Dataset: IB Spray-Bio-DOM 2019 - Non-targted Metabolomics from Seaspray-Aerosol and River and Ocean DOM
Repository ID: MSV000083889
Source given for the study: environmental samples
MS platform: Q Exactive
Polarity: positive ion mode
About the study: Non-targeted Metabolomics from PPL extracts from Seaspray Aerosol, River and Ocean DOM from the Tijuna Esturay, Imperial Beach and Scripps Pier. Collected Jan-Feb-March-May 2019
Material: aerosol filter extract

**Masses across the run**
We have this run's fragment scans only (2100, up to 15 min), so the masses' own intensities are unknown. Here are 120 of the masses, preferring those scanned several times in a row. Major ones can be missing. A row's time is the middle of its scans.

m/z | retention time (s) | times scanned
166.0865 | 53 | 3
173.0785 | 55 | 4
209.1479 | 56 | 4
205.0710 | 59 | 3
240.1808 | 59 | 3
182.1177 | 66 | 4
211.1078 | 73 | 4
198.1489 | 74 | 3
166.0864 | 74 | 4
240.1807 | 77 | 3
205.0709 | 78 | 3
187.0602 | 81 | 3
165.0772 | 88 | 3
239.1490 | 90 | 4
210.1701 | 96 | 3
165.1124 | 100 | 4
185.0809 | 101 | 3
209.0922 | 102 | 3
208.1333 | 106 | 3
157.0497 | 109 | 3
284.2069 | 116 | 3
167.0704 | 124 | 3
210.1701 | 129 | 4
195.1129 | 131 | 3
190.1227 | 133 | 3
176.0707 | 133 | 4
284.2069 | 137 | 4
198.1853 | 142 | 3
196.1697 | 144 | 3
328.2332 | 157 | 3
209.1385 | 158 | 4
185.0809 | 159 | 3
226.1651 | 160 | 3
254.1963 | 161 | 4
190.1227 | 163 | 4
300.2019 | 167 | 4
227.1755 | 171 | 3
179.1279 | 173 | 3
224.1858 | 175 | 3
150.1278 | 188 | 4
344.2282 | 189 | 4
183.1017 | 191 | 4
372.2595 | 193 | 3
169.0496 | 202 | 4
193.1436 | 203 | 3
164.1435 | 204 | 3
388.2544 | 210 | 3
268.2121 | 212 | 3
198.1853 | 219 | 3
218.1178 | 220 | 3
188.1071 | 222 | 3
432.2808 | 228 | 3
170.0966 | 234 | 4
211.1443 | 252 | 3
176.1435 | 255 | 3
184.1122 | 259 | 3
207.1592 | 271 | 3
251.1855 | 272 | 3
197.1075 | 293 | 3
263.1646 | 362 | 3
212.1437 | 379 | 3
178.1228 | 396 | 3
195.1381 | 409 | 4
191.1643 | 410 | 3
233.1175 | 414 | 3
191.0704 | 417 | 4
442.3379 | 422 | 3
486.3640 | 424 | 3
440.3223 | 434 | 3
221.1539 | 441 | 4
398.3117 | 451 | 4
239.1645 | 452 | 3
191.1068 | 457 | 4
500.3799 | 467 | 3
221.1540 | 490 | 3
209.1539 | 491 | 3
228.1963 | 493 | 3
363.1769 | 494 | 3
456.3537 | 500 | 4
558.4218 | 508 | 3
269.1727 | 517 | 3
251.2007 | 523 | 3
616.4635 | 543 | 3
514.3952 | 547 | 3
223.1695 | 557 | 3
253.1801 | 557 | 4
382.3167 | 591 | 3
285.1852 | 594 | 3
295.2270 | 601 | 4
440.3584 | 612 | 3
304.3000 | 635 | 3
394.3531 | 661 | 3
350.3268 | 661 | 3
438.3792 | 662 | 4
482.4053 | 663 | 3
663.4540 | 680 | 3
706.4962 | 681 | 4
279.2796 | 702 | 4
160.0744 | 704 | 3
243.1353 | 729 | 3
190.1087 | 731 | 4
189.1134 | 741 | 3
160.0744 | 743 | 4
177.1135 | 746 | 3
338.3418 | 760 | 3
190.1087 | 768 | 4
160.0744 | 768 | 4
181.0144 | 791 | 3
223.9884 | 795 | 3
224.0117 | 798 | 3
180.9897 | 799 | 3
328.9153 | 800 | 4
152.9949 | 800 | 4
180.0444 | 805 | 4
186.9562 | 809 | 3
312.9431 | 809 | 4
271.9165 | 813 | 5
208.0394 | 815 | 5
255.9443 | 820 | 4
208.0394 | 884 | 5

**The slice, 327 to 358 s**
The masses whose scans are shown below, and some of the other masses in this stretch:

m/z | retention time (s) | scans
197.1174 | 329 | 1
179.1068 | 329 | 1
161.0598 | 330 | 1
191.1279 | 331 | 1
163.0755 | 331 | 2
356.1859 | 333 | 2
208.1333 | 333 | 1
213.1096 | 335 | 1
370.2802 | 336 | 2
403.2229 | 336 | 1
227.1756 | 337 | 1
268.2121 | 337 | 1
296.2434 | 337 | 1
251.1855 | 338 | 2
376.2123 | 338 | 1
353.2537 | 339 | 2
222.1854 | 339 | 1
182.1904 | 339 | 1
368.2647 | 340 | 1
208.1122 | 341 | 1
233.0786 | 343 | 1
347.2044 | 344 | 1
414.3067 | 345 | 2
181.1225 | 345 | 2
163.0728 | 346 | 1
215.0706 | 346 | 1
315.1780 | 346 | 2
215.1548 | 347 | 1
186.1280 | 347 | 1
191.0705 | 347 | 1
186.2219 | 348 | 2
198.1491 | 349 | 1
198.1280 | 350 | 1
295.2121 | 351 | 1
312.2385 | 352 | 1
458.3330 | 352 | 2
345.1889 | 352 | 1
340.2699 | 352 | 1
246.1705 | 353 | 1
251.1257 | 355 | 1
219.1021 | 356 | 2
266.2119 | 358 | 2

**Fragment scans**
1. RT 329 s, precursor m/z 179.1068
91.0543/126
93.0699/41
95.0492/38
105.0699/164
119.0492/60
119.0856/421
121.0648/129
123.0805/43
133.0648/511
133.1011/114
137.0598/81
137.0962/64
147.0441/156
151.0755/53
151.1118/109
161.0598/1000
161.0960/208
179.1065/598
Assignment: Ion formula C11H15O2+; adduct and structure open.
Peak formulas, by exact mass: m/z 179.1065 precursor; m/z 161.0960 C11H13O+ (loss of H2O); m/z 151.1118 C10H15O+ (loss of CO); m/z 151.0755 C9H11O2+ (loss of C2H4); m/z 137.0962 C9H13O+ (loss of C2H2O); m/z 137.0598 C8H9O2+ (loss of C3H6); m/z 133.1011 C10H13+ (loss of CH2O2); m/z 133.0648 C9H9O+ (loss of C2H6O); m/z 123.0805 C8H11O+ (loss of C3H4O); m/z 121.0648 C8H9O+ (loss of C3H6O); m/z 119.0856 C9H11+ (loss of C2H4O2); m/z 119.0492 C8H7O+ (loss of C3H8O); m/z 105.0699 C8H9+ (loss of C3H6O2); m/z 93.0699 C7H9+ (loss of C4H6O2); m/z 91.0543 C7H7+ (loss of C4H8O2)

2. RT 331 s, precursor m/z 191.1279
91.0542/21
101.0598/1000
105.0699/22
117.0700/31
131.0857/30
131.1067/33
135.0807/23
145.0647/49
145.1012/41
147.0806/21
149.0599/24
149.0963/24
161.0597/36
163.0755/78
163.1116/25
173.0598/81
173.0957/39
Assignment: C9H19O4+; most likely C9H18O4 as [M+H]+. No structure assigned.
Ranked candidates for C9H18O4 [M+H]+: 1-(1-methoxypropan-2-yloxy)propan-2-yl acetate, COCC(C)OCC(C)OC(C)=O 11%; something else 89%
Peak formulas, by exact mass: m/z 101.0598 C5H9O2+ (loss of C4H10O2)

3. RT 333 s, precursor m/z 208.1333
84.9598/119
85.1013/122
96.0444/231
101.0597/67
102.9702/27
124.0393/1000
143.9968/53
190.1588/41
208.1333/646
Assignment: Ion formula C12H18NO2+; adduct and structure open. Likely class: Pyridines and derivatives.
Peak formulas, by exact mass: m/z 208.1333 precursor; m/z 124.0393 C6H6NO2+ (loss of C6H12); m/z 101.0597 C5H9O2+; m/z 96.0444 C5H6NO+; m/z 85.1013 C6H13+

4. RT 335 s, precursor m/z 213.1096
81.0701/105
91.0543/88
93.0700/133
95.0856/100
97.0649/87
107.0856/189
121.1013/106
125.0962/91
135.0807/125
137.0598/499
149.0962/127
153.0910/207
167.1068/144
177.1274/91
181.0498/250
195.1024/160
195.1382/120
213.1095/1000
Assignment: Comes out with scan 2, and the two masses fit one molecule, C9H18O4, as [M+H]+ there and [M+Na]+ here. So this ion is probably C9H18NaO4+.

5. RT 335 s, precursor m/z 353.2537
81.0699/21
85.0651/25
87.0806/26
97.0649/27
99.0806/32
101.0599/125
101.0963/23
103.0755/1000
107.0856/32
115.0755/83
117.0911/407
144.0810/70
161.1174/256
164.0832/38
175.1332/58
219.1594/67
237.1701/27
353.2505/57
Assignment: C17H37O7+; most likely C17H36O7 as [M+H]+. No structure assigned. Likely class: Organooxygen compounds.
Ranked candidates for C17H36O7 [M+H]+: CC(O)COC(C)COC(C)COC(C)COC(C)COCCO (in silico) 6%; CC(CO)OCC(C)OCC(C)OCC(C)OCC(C)OCCO (in silico) 6%; something else 88%
Peak formulas, by exact mass: m/z 353.2505 precursor; m/z 219.1594 C11H23O4+; m/z 175.1332 C9H19O3+; m/z 161.1174 C8H17O3+; m/z 117.0911 C6H13O2+; m/z 115.0755 C6H11O2+; m/z 103.0755 C5H11O2+; m/z 101.0599 C5H9O2+

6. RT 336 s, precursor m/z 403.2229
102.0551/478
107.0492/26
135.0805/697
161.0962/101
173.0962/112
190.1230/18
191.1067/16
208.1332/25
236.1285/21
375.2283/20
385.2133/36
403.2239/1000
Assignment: C22H31N2O5+; most likely C22H30N2O5 as [M+H]+. No structure assigned. Likely class: Benzene and substituted derivatives.
Ranked candidates for C22H30N2O5 [M+H]+: CC(C)(c1ccc(OCC(O)CN)cc1)c1ccc(OCC(O)CNC=O)cc1 (in silico) 12%; something else 88%
Peak formulas, by exact mass: m/z 403.2239 precursor; m/z 385.2133 C22H29N2O4+ (loss of H2O); m/z 173.0962 C12H13O+; m/z 161.0962 C11H13O+; m/z 135.0805 C9H11O+; m/z 102.0551 C4H8NO2+

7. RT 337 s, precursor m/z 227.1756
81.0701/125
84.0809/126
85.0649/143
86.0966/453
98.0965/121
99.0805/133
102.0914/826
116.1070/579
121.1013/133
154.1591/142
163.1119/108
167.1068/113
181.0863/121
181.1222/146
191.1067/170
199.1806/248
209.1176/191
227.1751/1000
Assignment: C12H23N2O2+; most likely C12H22N2O2 as [M+H]+. No structure assigned.
Ranked candidates for C12H22N2O2 [M+H]+: Cyclo(L-leucyl-leucyl), CC(C)CC1NC(=O)C(CC(C)C)NC1=O 10%; something else 90%
Peak formulas, by exact mass: m/z 227.1751 precursor; m/z 199.1806 C11H23N2O+ (loss of CO); m/z 181.1222 C11H17O2+ (loss of CH6N2); m/z 167.1068 C10H15O2+ (loss of C2H8N2); m/z 163.1119 C11H15O+; m/z 154.1591 C10H20N+ (loss of C2H3NO2); m/z 116.1070 C6H14NO+; m/z 102.0914 C5H12NO+; m/z 99.0805 C6H11O+; m/z 98.0965 C6H12N+; m/z 86.0966 C5H12N+; m/z 85.0649 C5H9O+; m/z 84.0809 C5H10N+; m/z 81.0701 C6H9+

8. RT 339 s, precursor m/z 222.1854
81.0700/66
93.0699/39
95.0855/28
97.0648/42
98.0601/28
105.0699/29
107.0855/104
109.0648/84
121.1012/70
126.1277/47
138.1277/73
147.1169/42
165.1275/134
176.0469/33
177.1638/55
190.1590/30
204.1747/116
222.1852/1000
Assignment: C14H24NO+; most likely C14H23NO as [M+H]+. No structure assigned.
Peak formulas, by exact mass: m/z 222.1852 precursor; m/z 204.1747 C14H22N+ (loss of H2O); m/z 190.1590 C13H20N+ (loss of CH4O); m/z 177.1638 C13H21+ (loss of CH3NO); m/z 165.1275 C11H17O+ (loss of C3H7N); m/z 147.1169 C11H15+ (loss of C3H9NO); m/z 138.1277 C9H16N+ (loss of C5H8O); m/z 126.1277 C8H16N+ (loss of C6H8O); m/z 109.0648 C7H9O+; m/z 107.0855 C8H11+; m/z 105.0699 C8H9+; m/z 98.0601 C5H8NO+; m/z 97.0648 C6H9O+; m/z 95.0855 C7H11+; m/z 93.0699 C7H9+; m/z 81.0700 C6H9+

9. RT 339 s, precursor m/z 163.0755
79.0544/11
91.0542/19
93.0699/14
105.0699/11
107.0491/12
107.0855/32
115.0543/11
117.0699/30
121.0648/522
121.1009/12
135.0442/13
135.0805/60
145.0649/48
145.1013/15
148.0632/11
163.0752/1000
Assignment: Ion formula C10H11O2+; adduct and structure open.
Peak formulas, by exact mass: m/z 163.0752 precursor; m/z 145.0649 C10H9O+ (loss of H2O); m/z 135.0805 C9H11O+ (loss of CO); m/z 121.0648 C8H9O+ (loss of C2H2O); m/z 117.0699 C9H9+ (loss of CH2O2); m/z 107.0855 C8H11+ (loss of C2O2)

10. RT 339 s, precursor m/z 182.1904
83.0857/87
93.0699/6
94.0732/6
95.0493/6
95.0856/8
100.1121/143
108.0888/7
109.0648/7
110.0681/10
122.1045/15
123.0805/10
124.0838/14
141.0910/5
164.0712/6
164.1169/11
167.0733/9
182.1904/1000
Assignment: Best ion formula, uncertain: C12H24N+. This spectrum alone may not be enough to confirm it.
Peak formulas, by exact mass: m/z 182.1904 precursor; m/z 100.1121 C6H14N+ (loss of C6H10); m/z 95.0856 C7H11+ (loss of C5H13N); m/z 93.0699 C7H9+; m/z 83.0857 C6H11+ (loss of C6H13N)

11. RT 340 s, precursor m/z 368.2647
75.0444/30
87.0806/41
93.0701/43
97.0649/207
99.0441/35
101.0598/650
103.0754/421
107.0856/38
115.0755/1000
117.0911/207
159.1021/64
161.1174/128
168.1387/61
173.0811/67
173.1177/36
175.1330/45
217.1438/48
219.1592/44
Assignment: C17H38NO7+; most likely C17H34O7 as [M+NH4]+. No structure assigned.
Peak formulas, by exact mass: m/z 219.1592 C11H23O4+; m/z 175.1330 C9H19O3+; m/z 173.0811 C8H13O4+; m/z 168.1387 C10H18NO+; m/z 161.1174 C8H17O3+; m/z 159.1021 C8H15O3+; m/z 117.0911 C6H13O2+; m/z 115.0755 C6H11O2+; m/z 103.0754 C5H11O2+; m/z 101.0598 C5H9O2+; m/z 97.0649 C6H9O+; m/z 93.0701 C7H9+; m/z 87.0806 C5H11O+

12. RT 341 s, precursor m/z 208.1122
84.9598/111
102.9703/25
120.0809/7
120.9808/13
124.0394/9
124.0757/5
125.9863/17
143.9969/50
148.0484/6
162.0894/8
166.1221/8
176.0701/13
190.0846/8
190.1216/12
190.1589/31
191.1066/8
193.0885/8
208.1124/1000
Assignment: Not annotated.

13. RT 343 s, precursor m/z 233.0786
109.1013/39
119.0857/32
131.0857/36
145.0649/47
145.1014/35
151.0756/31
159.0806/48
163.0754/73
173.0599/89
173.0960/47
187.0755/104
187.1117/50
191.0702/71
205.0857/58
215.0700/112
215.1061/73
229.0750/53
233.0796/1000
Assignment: Best ion formula, uncertain: C11H14NaO4+. This scan alone may not settle the call.
Peak formulas, by exact mass: m/z 233.0796 precursor; m/z 191.0702 C11H11O3+; m/z 173.0599 C11H9O2+; m/z 163.0754 C10H11O2+ (loss of CH3NaO2); m/z 159.0806 C11H11O+; m/z 151.0756 C9H11O2+ (loss of C2H3NaO2); m/z 145.0649 C10H9O+; m/z 131.0857 C10H11+; m/z 119.0857 C9H11+; m/z 109.1013 C8H13+

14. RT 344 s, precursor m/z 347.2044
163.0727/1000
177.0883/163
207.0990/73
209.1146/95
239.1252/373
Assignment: [M+H]+ of C13H26N6O5; best candidate, uncertain: COCNc1nc(N(COC)COC)nc(N(COC)COC)n1. Likely class: Triazines.
Ranked candidates for C13H26N6O5 [M+H]+: COCNc1nc(N(COC)COC)nc(N(COC)COC)n1 69%; something else 31%
Peak formulas, by exact mass: m/z 177.0883 C7H9N6+; m/z 163.0727 C6H7N6+

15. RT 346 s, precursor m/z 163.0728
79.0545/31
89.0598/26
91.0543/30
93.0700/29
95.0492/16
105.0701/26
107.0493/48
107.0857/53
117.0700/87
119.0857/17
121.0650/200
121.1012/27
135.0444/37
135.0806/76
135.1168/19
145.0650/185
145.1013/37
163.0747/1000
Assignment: Low-mass fragments fit 121.0650 C8H9O+, 107.0857 C8H11+, 107.0493 C7H7O+, 95.0492 C6H7O+, 93.0700 C7H9+, 91.0543 C7H7+, 89.0598 C4H9O2+, 79.0545 C6H7+.

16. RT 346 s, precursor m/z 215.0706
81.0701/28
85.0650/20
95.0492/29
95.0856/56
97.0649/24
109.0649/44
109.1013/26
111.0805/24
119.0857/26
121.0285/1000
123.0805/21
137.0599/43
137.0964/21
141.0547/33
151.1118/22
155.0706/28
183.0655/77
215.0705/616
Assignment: Ion formula C13H11O3+; adduct and structure open.
Peak formulas, by exact mass: m/z 215.0705 precursor; m/z 121.0285 C7H5O2+ (loss of C6H6O)

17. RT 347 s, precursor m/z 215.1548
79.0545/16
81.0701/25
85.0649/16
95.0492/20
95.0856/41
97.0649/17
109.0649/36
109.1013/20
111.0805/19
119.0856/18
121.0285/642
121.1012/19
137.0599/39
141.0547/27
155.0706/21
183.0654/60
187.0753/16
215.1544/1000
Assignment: Low-mass fragments fit 95.0856 C7H11+.

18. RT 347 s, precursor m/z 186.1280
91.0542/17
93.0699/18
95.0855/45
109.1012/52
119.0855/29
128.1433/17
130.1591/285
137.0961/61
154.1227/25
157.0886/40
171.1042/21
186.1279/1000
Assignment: Low-mass fragments fit 119.0855 C9H11+, 93.0699 C7H9+, 91.0542 C7H7+.

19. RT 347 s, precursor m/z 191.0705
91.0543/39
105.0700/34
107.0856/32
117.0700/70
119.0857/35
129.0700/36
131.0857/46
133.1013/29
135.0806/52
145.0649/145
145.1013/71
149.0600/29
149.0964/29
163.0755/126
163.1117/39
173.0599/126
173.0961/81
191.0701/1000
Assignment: Best ion formula, uncertain: C11H11O3+.
Peak formulas, by exact mass: m/z 191.0701 precursor; m/z 173.0599 C11H9O2+ (loss of H2O); m/z 163.0755 C10H11O2+ (loss of CO); m/z 149.0600 C9H9O2+ (loss of C2H2O); m/z 145.0649 C10H9O+ (loss of CH2O2); m/z 135.0806 C9H11O+ (loss of C2O2); m/z 129.0700 C10H9+ (loss of CH2O3); m/z 119.0857 C9H11+ (loss of C2O3); m/z 117.0700 C9H9+ (loss of C2H2O3); m/z 107.0856 C8H11+ (loss of C3O3); m/z 105.0700 C8H9+ (loss of C3H2O3); m/z 91.0543 C7H7+

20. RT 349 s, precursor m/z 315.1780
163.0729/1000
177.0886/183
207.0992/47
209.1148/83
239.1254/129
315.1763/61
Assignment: C14H28NaO6+; most likely C14H28O6 as [M+Na]+. No structure assigned. Another ion of the same compound would help confirm this.
Peak formulas, by exact mass: m/z 315.1763 precursor; m/z 239.1254 C11H20NaO4+ (loss of C3H8O2); m/z 209.1148 C10H18NaO3+

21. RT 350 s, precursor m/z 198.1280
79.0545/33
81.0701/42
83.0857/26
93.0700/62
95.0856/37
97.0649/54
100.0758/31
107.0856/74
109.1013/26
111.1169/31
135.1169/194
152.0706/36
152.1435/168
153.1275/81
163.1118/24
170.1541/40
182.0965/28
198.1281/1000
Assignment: Low-mass fragments fit 93.0700 C7H9+, 79.0545 C6H7+.

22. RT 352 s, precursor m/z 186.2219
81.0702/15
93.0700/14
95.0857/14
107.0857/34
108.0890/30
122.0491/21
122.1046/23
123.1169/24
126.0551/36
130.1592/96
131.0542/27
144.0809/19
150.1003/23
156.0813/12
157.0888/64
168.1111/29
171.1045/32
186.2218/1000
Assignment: Ion formula C12H28N+; adduct and structure open.

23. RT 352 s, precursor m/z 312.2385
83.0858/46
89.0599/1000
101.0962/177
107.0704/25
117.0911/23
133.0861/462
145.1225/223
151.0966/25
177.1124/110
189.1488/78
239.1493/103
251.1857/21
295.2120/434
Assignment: [M+NH4]+ of C14H30O6, probably 2-[2-[2-[2-(2-butoxyethoxy)ethoxy]ethoxy]ethoxy]ethanol, CCCCOCCOCCOCCOCCOCCO.
Ranked candidates for C14H30O6 [M+NH4]+: 2-[2-[2-[2-(2-butoxyethoxy)ethoxy]ethoxy]ethoxy]ethanol, CCCCOCCOCCOCCOCCOCCO 73%; something else 27%
Peak formulas, by exact mass: m/z 295.2120 C14H31O6+ (loss of NH3); m/z 239.1493 C10H23O6+ (piece *OCCOCCOCCOCCOCCO); m/z 145.1225 C8H17O2+ (piece *CCOCCOCCCC); m/z 133.0861 C6H13O3+ (piece *CCOCCOCCO); m/z 101.0962 C6H13O+ (piece *CCOCCCC); m/z 89.0599 C4H9O2+ (piece *CCOCCO); m/z 83.0858 C6H11+

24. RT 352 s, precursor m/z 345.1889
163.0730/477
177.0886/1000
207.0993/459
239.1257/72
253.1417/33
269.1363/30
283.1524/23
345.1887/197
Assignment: Best ion formula, uncertain: C15H30NaO7+. Another ion of the same compound would help confirm this.
Peak formulas, by exact mass: m/z 345.1887 precursor; m/z 239.1257 C11H20NaO4+

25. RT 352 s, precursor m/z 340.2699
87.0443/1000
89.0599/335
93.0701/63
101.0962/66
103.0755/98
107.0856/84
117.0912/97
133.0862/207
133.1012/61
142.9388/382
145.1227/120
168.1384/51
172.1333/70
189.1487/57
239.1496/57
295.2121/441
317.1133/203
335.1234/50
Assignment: C16H38NO6+; most likely C16H34O6 as [M+NH4]+. No structure assigned. This scan alone may not settle the call.
Peak formulas, by exact mass: m/z 295.2121 C14H31O6+ (loss of C2H7N); m/z 239.1496 C10H23O6+; m/z 172.1333 C9H18NO2+; m/z 168.1384 C10H18NO+; m/z 145.1227 C8H17O2+; m/z 133.1012 C10H13+; m/z 133.0862 C6H13O3+; m/z 117.0912 C6H13O2+; m/z 107.0856 C8H11+; m/z 103.0755 C5H11O2+; m/z 101.0962 C6H13O+; m/z 93.0701 C7H9+; m/z 89.0599 C4H9O2+; m/z 87.0443 C4H7O2+

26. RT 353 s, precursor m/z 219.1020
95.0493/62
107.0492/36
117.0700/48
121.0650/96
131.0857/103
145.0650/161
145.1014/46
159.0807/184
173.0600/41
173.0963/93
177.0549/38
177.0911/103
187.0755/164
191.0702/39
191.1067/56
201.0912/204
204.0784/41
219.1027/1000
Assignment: Ion formula C13H15O3+; adduct and structure open.
Peak formulas, by exact mass: m/z 219.1027 precursor; m/z 204.0784 C12H12O3+•; m/z 201.0912 C13H13O2+ (loss of H2O); m/z 191.1067 C12H15O2+ (loss of CO); m/z 191.0702 C11H11O3+ (loss of C2H4); m/z 187.0755 C12H11O2+ (loss of CH4O); m/z 177.0911 C11H13O2+ (loss of C2H2O); m/z 177.0549 C10H9O3+ (loss of C3H6); m/z 173.0963 C12H13O+ (loss of CH2O2); m/z 173.0600 C11H9O2+ (loss of C2H6O); m/z 159.0807 C11H11O+ (loss of C2H4O2); m/z 145.1014 C11H13+ (loss of C2H2O3); m/z 145.0650 C10H9O+ (loss of C3H6O2); m/z 131.0857 C10H11+ (loss of C3H4O3); m/z 121.0650 C8H9O+ (loss of C5H6O2); m/z 117.0700 C9H9+; m/z 107.0492 C7H7O+; m/z 95.0493 C6H7O+

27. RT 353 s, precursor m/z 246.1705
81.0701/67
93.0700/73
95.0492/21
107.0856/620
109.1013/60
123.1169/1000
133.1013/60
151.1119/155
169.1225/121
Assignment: C12H24NO4+; most likely C12H20O4 as [M+NH4]+. No structure assigned. Likely class: Prenol lipids.
Peak formulas, by exact mass: m/z 169.1225 C10H17O2+ (loss of C2H7NO2); m/z 151.1119 C10H15O+; m/z 133.1013 C10H13+; m/z 123.1169 C9H15+; m/z 109.1013 C8H13+; m/z 107.0856 C8H11+; m/z 93.0700 C7H9+; m/z 81.0701 C6H9+

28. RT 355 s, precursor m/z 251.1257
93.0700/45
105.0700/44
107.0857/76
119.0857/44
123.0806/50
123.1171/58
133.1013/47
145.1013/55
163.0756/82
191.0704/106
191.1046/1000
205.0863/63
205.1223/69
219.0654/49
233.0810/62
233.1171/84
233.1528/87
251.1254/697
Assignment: Appears at about the same time as scan 27, and together they fit one molecule, C12H20O4, as [M+NH4]+ there and [M+Na]+ here. So this ion is probably C12H20NaO4+.
Peak formulas, by exact mass: m/z 251.1254 precursor; m/z 191.1046 C10H16NaO2+ (loss of C2H4O2); m/z 163.0756 C10H11O2+; m/z 145.1013 C11H13+; m/z 133.1013 C10H13+; m/z 123.1171 C9H15+; m/z 123.0806 C8H11O+; m/z 119.0857 C9H11+; m/z 107.0857 C8H11+; m/z 105.0700 C8H9+; m/z 93.0700 C7H9+

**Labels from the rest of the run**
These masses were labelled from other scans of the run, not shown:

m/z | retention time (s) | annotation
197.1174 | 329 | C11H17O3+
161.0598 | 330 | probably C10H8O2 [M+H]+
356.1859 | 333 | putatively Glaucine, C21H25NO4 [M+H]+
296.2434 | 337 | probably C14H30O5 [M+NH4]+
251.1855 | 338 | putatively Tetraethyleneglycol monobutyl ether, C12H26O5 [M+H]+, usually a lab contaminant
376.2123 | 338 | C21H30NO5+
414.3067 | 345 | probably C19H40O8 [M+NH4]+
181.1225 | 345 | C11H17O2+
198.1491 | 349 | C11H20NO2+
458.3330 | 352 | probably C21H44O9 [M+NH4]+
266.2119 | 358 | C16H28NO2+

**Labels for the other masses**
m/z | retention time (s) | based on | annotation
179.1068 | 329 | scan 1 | C11H15O2+
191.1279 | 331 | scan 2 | probably C9H18O4 [M+H]+
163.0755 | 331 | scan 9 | C10H11O2+
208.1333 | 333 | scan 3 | C12H18NO2+
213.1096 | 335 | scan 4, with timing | probably [M+Na]+ of the molecule that gives 191.1279 (C9H18O4)
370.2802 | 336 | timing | probably [M+NH4]+ of the molecule that gives 353.2537 (C17H36O7)
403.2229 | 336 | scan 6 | probably C22H30N2O5 [M+H]+
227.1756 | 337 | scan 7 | probably C12H22N2O2 [M+H]+
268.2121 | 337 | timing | probably [M+NH4]+ of the molecule that gives 251.1855 (putatively Tetraethyleneglycol monobutyl ether), usually a lab contaminant
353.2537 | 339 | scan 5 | probably C17H36O7 [M+H]+
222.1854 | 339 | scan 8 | probably C14H23NO [M+H]+
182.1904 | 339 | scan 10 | tentatively C12H24N+
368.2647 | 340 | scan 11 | probably C17H34O7 [M+NH4]+
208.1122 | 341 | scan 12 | unknown
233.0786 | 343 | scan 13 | tentatively C11H14NaO4+
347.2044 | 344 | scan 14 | tentatively COCNc1nc(N(COC)COC)nc(N(COC)COC)n1, C13H26N6O5 [M+H]+, usually a lab contaminant
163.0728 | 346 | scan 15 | unknown
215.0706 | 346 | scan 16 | C13H11O3+
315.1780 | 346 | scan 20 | probably C14H28O6 [M+Na]+
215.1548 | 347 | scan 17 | unknown
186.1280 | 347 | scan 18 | unknown
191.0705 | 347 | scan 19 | tentatively C11H11O3+
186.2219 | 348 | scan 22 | probably C12H28N+
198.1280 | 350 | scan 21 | unknown
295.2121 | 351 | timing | probably [M+H]+ of the molecule that gives 312.2385 (C14H30O6), usually a lab contaminant
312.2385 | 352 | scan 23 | likely 2-[2-[2-[2-(2-butoxyethoxy)ethoxy]ethoxy]ethoxy]ethanol, C14H30O6 [M+NH4]+, usually a lab contaminant
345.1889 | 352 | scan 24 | tentatively C15H30NaO7+
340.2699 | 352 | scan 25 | probably C16H34O6 [M+NH4]+
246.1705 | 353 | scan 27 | probably C12H20O4 [M+NH4]+
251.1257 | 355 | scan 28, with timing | probably [M+Na]+ of the molecule that gives 246.1705 (C12H20O4)
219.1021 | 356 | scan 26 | C13H15O3+

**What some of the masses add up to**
- At 331 s, 2 masses probably come from one molecule, C9H18O4: 191.1279 [M+H]+ and 213.1096 [M+Na]+.
- At 338 s, 2 masses probably come from one molecule, putatively Tetraethyleneglycol monobutyl ether (C12H26O5), usually a lab contaminant: 251.1855 [M+H]+ and 268.2121 [M+NH4]+.
- At 339 s, 2 masses probably come from one molecule, C17H36O7: 353.2537 [M+H]+ and 370.2802 [M+NH4]+.
- At 352 s, 2 masses probably come from one molecule, likely 2-[2-[2-[2-(2-butoxyethoxy)ethoxy]ethoxy]ethoxy]ethanol (C14H30O6), usually a lab contaminant: 312.2385 [M+NH4]+ and 295.2121 [M+H]+.
- At 353 s, 2 masses probably come from one molecule, C12H20O4: 246.1705 [M+NH4]+ and 251.1257 [M+Na]+.